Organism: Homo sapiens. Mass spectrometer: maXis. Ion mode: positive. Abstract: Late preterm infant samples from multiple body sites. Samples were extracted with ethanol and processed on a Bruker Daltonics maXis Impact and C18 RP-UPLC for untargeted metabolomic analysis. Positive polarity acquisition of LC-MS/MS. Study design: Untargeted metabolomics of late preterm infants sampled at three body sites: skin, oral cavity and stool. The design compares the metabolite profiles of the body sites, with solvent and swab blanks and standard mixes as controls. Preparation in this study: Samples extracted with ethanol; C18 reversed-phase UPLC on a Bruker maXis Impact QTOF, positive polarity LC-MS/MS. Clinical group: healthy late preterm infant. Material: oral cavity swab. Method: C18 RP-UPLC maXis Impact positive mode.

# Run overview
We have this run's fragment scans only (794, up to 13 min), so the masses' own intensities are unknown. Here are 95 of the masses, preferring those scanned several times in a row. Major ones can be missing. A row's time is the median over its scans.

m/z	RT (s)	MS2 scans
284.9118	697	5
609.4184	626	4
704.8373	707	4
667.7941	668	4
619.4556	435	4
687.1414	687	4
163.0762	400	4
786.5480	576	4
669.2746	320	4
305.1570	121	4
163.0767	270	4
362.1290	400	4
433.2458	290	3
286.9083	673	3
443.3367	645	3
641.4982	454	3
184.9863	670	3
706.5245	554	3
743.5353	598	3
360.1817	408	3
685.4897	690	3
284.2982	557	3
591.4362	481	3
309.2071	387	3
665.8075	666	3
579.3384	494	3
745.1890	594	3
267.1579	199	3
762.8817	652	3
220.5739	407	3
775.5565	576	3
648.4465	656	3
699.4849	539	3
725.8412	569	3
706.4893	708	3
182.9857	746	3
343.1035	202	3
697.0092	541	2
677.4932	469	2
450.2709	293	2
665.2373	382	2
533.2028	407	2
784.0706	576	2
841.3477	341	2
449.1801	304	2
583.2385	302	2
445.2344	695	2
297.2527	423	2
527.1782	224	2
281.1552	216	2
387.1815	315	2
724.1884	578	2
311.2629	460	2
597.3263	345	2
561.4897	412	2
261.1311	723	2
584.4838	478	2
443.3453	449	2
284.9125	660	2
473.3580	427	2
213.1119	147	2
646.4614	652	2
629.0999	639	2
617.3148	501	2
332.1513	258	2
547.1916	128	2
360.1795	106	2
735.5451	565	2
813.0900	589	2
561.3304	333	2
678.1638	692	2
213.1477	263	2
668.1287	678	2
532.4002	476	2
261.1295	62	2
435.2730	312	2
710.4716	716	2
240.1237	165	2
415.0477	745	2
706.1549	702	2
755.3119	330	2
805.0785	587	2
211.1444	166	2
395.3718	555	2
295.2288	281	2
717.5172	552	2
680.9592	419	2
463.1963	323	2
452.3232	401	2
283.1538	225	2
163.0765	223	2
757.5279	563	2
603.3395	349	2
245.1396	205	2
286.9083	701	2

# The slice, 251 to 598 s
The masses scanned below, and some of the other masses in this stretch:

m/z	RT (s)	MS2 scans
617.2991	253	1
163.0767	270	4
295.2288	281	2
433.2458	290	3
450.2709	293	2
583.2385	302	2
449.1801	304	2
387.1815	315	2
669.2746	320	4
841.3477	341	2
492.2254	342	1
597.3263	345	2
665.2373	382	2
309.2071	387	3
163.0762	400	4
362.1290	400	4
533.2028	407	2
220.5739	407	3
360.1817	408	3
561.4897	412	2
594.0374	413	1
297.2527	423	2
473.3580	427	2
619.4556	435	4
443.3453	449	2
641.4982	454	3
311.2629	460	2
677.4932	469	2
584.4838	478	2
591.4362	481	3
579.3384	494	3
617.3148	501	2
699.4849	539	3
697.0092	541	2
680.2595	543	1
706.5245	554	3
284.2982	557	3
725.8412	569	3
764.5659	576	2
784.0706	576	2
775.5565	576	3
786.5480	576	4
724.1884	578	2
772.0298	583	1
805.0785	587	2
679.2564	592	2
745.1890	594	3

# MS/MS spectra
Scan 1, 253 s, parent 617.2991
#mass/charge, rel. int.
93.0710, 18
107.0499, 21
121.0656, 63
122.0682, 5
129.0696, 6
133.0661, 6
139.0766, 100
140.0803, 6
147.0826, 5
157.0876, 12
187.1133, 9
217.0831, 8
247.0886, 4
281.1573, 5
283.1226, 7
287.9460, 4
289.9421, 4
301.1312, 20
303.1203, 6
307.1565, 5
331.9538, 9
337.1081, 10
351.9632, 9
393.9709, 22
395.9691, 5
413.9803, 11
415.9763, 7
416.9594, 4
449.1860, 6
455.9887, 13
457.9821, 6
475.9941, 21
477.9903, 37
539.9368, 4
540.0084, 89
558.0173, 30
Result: Best ion formula, uncertain: C33H45O11+. Much of the strong signal is not assigned to this ion.

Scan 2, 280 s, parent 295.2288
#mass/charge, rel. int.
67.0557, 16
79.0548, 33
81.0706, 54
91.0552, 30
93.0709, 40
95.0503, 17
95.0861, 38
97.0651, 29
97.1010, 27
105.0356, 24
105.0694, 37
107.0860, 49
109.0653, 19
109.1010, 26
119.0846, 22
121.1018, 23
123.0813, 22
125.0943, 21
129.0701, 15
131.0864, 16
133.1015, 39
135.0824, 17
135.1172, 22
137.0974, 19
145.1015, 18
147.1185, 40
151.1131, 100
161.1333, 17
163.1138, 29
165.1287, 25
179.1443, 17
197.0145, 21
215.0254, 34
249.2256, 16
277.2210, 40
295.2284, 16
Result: Likely formula C18H30O3 ([M+H]+, ion C18H31O3+). Estimated probability 0.92.
Assigned peaks:
  79.0548 C6H7+
  81.0706 C6H9+
  91.0552 C7H7+
  93.0709 C7H9+
  95.0503 C6H7O+
  95.0861 C7H11+
  97.0651 C6H9O+
  97.1010 C7H13+
  105.0694 C8H9+
  107.0860 C8H11+
  109.0653 C7H9O+
  109.1010 C8H13+
  119.0846 C9H11+
  121.1018 C9H13+
  123.0813 C8H11O+
  129.0701 C10H9+
  131.0864 C10H11+
  133.1015 C10H13+
  135.1172 C10H15+
  137.0974 C9H13O+
  145.1015 C11H13+
  151.1131 C10H15O+
  161.1333 C12H17+
  165.1287 C11H17O+
  179.1443 C12H19O+
  295.2284 C18H31O3+ precursor

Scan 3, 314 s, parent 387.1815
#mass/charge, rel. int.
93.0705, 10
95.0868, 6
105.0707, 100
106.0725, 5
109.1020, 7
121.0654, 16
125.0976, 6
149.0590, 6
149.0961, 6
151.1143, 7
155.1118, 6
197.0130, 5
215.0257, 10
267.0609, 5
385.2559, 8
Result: Likely formula C22H26O6 ([M+H]+, ion C22H27O6+). Estimated probability 0.78.
Ranked candidates for C22H26O6 [M+H]+:
  Cc1ccc(C2OC3COC(c4ccc(C)cc4)OC3C(C(O)CO)O2)cc1 0.48
  Cc1ccccc1C1OC2COC(c3ccccc3C)OC2C(C(O)CO)O1 0.04
  Cc1ccc(COC2OC3COC(c4ccc(C)cc4)OC3C(O)C2O)cc1 0.04
  Cc1ccc(C2OCC(C(O)C(O)C3COC(c4ccc(C)cc4)O3)O2)cc1 0.04
  Cc1ccc(C2OCC(C3OC(c4ccc(C)cc4)OC3C(O)CO)O2)cc1 0.03
  something else 0.37
Assigned peaks:
  93.0705 C7H9+
  95.0868 C7H11+
  105.0707 C8H9+
  109.1020 C8H13+
  121.0654 C8H9O+
  125.0976 C8H13O+
  149.0590 C9H9O2+
  149.0961 C10H13O+

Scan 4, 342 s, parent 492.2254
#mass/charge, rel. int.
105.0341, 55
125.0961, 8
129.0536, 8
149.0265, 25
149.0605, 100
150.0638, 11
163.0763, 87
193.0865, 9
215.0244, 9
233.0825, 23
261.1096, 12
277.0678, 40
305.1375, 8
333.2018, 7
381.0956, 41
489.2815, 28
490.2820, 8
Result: Ion formula C25H34NO9+; adduct and structure open. Estimated probability 0.93. Likely class: Benzene and substituted derivatives. Another ion of the same compound would help confirm this.
Assigned peaks:
  105.0341 C7H5O+
  125.0961 C8H13O+
  149.0605 C9H9O2+
  163.0763 C10H11O2+
  193.0865 C11H13O3+
  233.0825 C13H13O4+
  305.1375 C17H21O5+

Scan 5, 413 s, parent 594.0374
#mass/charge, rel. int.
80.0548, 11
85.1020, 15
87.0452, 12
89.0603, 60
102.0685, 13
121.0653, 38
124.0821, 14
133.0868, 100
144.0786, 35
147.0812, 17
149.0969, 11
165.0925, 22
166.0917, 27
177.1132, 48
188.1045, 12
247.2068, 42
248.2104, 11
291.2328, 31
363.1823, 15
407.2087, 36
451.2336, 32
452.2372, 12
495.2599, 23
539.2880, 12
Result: The ion is best explained as C16H13FN7O17+.
Assigned peaks:
  87.0452 C4H7O2+

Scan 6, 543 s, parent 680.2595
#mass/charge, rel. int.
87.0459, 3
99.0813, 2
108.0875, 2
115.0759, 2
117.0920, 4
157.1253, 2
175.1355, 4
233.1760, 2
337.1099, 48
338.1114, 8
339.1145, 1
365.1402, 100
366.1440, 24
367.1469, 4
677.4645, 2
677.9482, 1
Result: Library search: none. Candidate ion formulas, none certain: C32H42NO15+ 0.14.

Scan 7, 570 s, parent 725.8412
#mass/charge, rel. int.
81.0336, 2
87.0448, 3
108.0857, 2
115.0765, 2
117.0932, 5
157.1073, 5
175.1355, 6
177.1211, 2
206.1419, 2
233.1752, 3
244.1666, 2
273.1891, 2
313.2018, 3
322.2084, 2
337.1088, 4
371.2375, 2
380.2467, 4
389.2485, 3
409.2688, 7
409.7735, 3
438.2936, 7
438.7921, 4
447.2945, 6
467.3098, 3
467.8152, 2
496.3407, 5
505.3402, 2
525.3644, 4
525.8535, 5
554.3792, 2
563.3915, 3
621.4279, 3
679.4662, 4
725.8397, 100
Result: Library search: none. Formula: undetermined. Small ions: 115.0765 C6H11O2+, 87.0448 C4H7O2+.

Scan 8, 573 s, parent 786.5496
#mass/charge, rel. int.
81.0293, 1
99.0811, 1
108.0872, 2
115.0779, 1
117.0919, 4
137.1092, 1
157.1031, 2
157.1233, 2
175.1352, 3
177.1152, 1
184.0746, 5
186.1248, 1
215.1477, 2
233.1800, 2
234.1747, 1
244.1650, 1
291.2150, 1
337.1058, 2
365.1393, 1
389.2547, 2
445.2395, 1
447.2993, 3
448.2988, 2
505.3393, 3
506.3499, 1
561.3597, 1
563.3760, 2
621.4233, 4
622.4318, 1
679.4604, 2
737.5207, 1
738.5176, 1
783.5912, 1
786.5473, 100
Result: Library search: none. Formula: undetermined. Small ions: 157.1233 C9H17O2+, 117.0919 C6H13O2+.

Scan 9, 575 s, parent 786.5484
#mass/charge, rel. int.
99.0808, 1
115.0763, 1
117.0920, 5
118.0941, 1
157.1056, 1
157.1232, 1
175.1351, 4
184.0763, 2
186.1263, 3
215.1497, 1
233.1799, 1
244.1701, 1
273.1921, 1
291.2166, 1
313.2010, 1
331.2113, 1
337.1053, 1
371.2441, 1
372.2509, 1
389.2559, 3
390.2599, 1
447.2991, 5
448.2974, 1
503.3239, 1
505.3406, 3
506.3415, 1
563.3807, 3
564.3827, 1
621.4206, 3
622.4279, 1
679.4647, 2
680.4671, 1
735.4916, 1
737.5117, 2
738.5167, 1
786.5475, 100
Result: A weak lead: PC O-36:6, C44H78NO7P, [M+Na]+. Another ion of the same compound would help confirm this. Estimated probability 0.59.
Assigned peaks:
  99.0808 C6H11O+
  115.0763 C6H11O2+
  117.0920 C6H13O2+
  157.1232 C9H17O2+
  175.1351 C12H17N+•
  184.0763 C12H10NO+
  186.1263 C11H17NNa+
  244.1701 C16H22NO+
  447.2991 C25H45NaO3P+
  505.3406 C28H51NaO4P+
  621.4206 C35H60NO6P+•
  679.4647 C37H69NaO7P+
  786.5475 C44H78NNaO7P+ precursor

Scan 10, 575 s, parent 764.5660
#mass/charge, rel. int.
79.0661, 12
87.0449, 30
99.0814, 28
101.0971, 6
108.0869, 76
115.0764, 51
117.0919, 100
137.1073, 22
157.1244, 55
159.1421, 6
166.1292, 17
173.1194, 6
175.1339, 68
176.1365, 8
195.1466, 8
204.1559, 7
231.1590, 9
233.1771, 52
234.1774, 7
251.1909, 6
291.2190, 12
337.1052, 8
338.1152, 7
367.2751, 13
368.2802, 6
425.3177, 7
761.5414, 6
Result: Appears at about the same time as scan 9, and together they fit one molecule, C44H78NO7P, as [M+Na]+ there and [M+H]+ here. A weak lead: PC O-36:6, C44H78NO7P, [M+H]+. This scan alone may not settle the call. Estimated probability 0.54.
Assigned peaks:
  87.0449 C4H7O2+
  99.0814 C6H11O+
  101.0971 C6H13O+
  115.0764 C6H11O2+
  117.0919 C6H13O2+
  175.1339 C9H19O3+
  231.1590 C12H23O4+
  233.1771 C15H23NO+•
  338.1152 C16H21NO5P+
  425.3177 C25H46O3P+

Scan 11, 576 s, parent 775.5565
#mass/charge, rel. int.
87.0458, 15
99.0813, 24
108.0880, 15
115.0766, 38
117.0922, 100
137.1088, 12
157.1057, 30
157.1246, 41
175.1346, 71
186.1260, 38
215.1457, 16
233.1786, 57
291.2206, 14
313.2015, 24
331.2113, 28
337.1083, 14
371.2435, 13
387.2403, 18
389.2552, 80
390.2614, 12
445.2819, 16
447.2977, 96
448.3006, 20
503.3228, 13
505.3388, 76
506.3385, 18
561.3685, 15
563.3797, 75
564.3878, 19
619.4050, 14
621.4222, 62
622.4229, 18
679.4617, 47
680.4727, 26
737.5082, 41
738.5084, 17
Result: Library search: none. Formula: undetermined. Small ions: 137.1088 C8H13N2+, 117.0922 C6H13O2+, 115.0766 C6H11O2+, 99.0813 C6H11O+.

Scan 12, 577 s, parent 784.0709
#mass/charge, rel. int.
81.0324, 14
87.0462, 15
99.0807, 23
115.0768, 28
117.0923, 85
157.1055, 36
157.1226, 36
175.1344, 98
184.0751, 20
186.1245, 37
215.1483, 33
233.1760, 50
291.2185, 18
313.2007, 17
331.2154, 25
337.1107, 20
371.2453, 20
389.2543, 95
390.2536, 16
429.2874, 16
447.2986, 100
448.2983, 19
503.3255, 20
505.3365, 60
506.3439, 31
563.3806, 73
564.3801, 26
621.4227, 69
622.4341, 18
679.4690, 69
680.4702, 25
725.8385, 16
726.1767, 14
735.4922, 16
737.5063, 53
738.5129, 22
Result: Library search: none. Formula: undetermined. Small ions: 117.0923 C6H13O2+, 115.0768 C6H11O2+.

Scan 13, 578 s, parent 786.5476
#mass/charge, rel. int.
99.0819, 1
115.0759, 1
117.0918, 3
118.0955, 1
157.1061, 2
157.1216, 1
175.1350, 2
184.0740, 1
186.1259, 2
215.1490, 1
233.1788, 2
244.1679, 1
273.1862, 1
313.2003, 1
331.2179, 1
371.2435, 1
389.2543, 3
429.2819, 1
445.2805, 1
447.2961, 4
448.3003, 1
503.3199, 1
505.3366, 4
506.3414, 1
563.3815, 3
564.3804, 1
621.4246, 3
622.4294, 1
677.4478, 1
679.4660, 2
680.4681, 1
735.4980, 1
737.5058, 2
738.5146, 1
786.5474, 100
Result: Best ion formula, uncertain: C44H78NNaO7P+. Another ion of the same compound would help confirm this. Estimated probability 0.68.
Assigned peaks:
  99.0819 C6H11O+
  115.0759 C6H11O2+
  117.0918 C6H13O2+
  157.1216 C9H17O2+
  175.1350 C12H17N+•
  186.1259 C11H17NNa+
  233.1788 C15H23NO+•
  244.1679 C14H23NNaO+
  273.1862 C18H25O2+
  563.3815 C31H57NaO5P+
  677.4478 C37H67NaO7P+
  786.5474 C44H78NNaO7P+ precursor

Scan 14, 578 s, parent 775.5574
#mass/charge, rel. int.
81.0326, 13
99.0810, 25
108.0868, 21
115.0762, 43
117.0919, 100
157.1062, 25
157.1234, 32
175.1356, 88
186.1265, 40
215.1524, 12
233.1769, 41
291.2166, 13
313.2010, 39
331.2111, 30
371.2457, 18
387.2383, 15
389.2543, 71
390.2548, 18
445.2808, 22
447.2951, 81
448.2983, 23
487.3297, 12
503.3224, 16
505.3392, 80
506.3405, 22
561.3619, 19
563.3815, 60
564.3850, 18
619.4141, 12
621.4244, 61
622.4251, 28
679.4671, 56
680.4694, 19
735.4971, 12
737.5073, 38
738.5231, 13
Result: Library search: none. Formula: undetermined. Small ions: 157.1234 C9H17O2+, 117.0919 C6H13O2+, 115.0762 C6H11O2+.

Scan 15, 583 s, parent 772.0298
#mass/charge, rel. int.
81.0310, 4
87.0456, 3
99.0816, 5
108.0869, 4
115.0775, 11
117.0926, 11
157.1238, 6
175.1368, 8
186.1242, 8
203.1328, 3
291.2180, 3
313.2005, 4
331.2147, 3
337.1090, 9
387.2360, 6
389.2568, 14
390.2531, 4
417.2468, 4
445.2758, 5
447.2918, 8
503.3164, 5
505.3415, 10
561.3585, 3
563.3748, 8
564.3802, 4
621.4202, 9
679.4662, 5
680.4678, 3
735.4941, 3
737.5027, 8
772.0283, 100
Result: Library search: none. Formula: undetermined. Small ions: 157.1238 C9H17O2+, 99.0816 C6H11O+.

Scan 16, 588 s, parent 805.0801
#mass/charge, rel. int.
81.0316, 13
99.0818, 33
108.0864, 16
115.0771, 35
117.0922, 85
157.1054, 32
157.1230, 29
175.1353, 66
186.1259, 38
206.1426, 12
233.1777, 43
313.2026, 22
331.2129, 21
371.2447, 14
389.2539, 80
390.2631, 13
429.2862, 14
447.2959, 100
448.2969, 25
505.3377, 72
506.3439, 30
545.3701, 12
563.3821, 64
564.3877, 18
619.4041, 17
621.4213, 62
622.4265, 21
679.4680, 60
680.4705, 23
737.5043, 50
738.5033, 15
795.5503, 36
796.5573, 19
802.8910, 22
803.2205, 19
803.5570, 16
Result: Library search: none. Formula: undetermined. Small ions: 117.0922 C6H13O2+, 99.0818 C6H11O+.

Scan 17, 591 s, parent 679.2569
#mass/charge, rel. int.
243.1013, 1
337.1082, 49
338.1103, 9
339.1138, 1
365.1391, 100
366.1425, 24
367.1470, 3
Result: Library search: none. Candidate ion formulas, none certain: C40H39O10+ 0.21.

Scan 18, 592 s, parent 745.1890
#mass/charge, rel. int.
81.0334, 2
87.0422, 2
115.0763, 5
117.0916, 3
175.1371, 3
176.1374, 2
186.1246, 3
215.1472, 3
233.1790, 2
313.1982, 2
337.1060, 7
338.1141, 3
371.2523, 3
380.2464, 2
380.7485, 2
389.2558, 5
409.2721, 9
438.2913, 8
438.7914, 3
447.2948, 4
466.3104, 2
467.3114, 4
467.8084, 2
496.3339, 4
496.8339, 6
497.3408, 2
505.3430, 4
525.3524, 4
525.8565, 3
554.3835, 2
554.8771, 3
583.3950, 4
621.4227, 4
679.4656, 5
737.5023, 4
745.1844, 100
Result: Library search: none. Formula: undetermined. Small ions: 115.0763 C6H11O2+.

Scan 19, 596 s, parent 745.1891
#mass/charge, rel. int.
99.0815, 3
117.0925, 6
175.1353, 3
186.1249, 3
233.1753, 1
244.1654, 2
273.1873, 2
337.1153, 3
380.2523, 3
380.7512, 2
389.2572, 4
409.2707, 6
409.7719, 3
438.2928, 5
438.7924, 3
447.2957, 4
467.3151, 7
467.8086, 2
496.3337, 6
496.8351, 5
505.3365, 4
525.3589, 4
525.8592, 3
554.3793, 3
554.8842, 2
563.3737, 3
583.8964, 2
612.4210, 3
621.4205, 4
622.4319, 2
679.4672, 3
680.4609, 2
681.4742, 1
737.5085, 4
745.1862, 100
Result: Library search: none. Formula: undetermined. Small ions: 117.0925 C6H13O2+, 99.0815 C6H11O+.

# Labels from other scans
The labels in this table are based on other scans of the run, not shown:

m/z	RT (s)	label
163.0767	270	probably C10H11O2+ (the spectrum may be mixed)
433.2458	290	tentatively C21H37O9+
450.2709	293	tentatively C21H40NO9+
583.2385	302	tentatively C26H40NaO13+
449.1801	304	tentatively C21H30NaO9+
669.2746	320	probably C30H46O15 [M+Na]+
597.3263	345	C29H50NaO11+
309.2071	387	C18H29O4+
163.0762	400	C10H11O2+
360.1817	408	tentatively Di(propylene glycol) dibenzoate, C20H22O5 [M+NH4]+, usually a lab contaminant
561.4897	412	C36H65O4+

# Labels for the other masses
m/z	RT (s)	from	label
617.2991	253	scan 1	tentatively C33H45O11+ (the spectrum may be mixed)
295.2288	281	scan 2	probably C18H30O3 [M+H]+
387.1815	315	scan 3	probably C22H26O6 [M+H]+
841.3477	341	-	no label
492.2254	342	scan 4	probably C25H34NO9+
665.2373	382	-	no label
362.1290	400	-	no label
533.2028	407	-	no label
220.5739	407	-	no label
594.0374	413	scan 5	C16H13FN7O17+
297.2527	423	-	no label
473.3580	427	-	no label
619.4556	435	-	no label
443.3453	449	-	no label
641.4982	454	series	likely an ethoxylated polymer, one of a series 44.026 Da apart in neutral mass
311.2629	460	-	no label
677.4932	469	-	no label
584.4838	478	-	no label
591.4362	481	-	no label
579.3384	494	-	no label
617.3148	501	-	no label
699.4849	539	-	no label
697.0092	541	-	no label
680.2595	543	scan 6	no label
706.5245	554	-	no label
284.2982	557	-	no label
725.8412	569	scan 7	no label
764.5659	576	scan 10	tentatively PC O-36:6, C44H78NO7P [M+H]+
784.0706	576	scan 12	no label
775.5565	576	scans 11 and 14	no label
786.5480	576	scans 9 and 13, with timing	probably [M+Na]+ of the molecule that gives 764.5659 (tentatively PC O-36:6)
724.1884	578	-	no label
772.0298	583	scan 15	no label
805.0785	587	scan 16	no label
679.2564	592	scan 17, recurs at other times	no label (perhaps background, or a peak's tail)
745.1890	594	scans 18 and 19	no label

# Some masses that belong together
- At 576 s, 2 masses probably come from one molecule, tentatively PC O-36:6 (C44H78NO7P): 764.5659 [M+H]+ and 786.5480 [M+Na]+.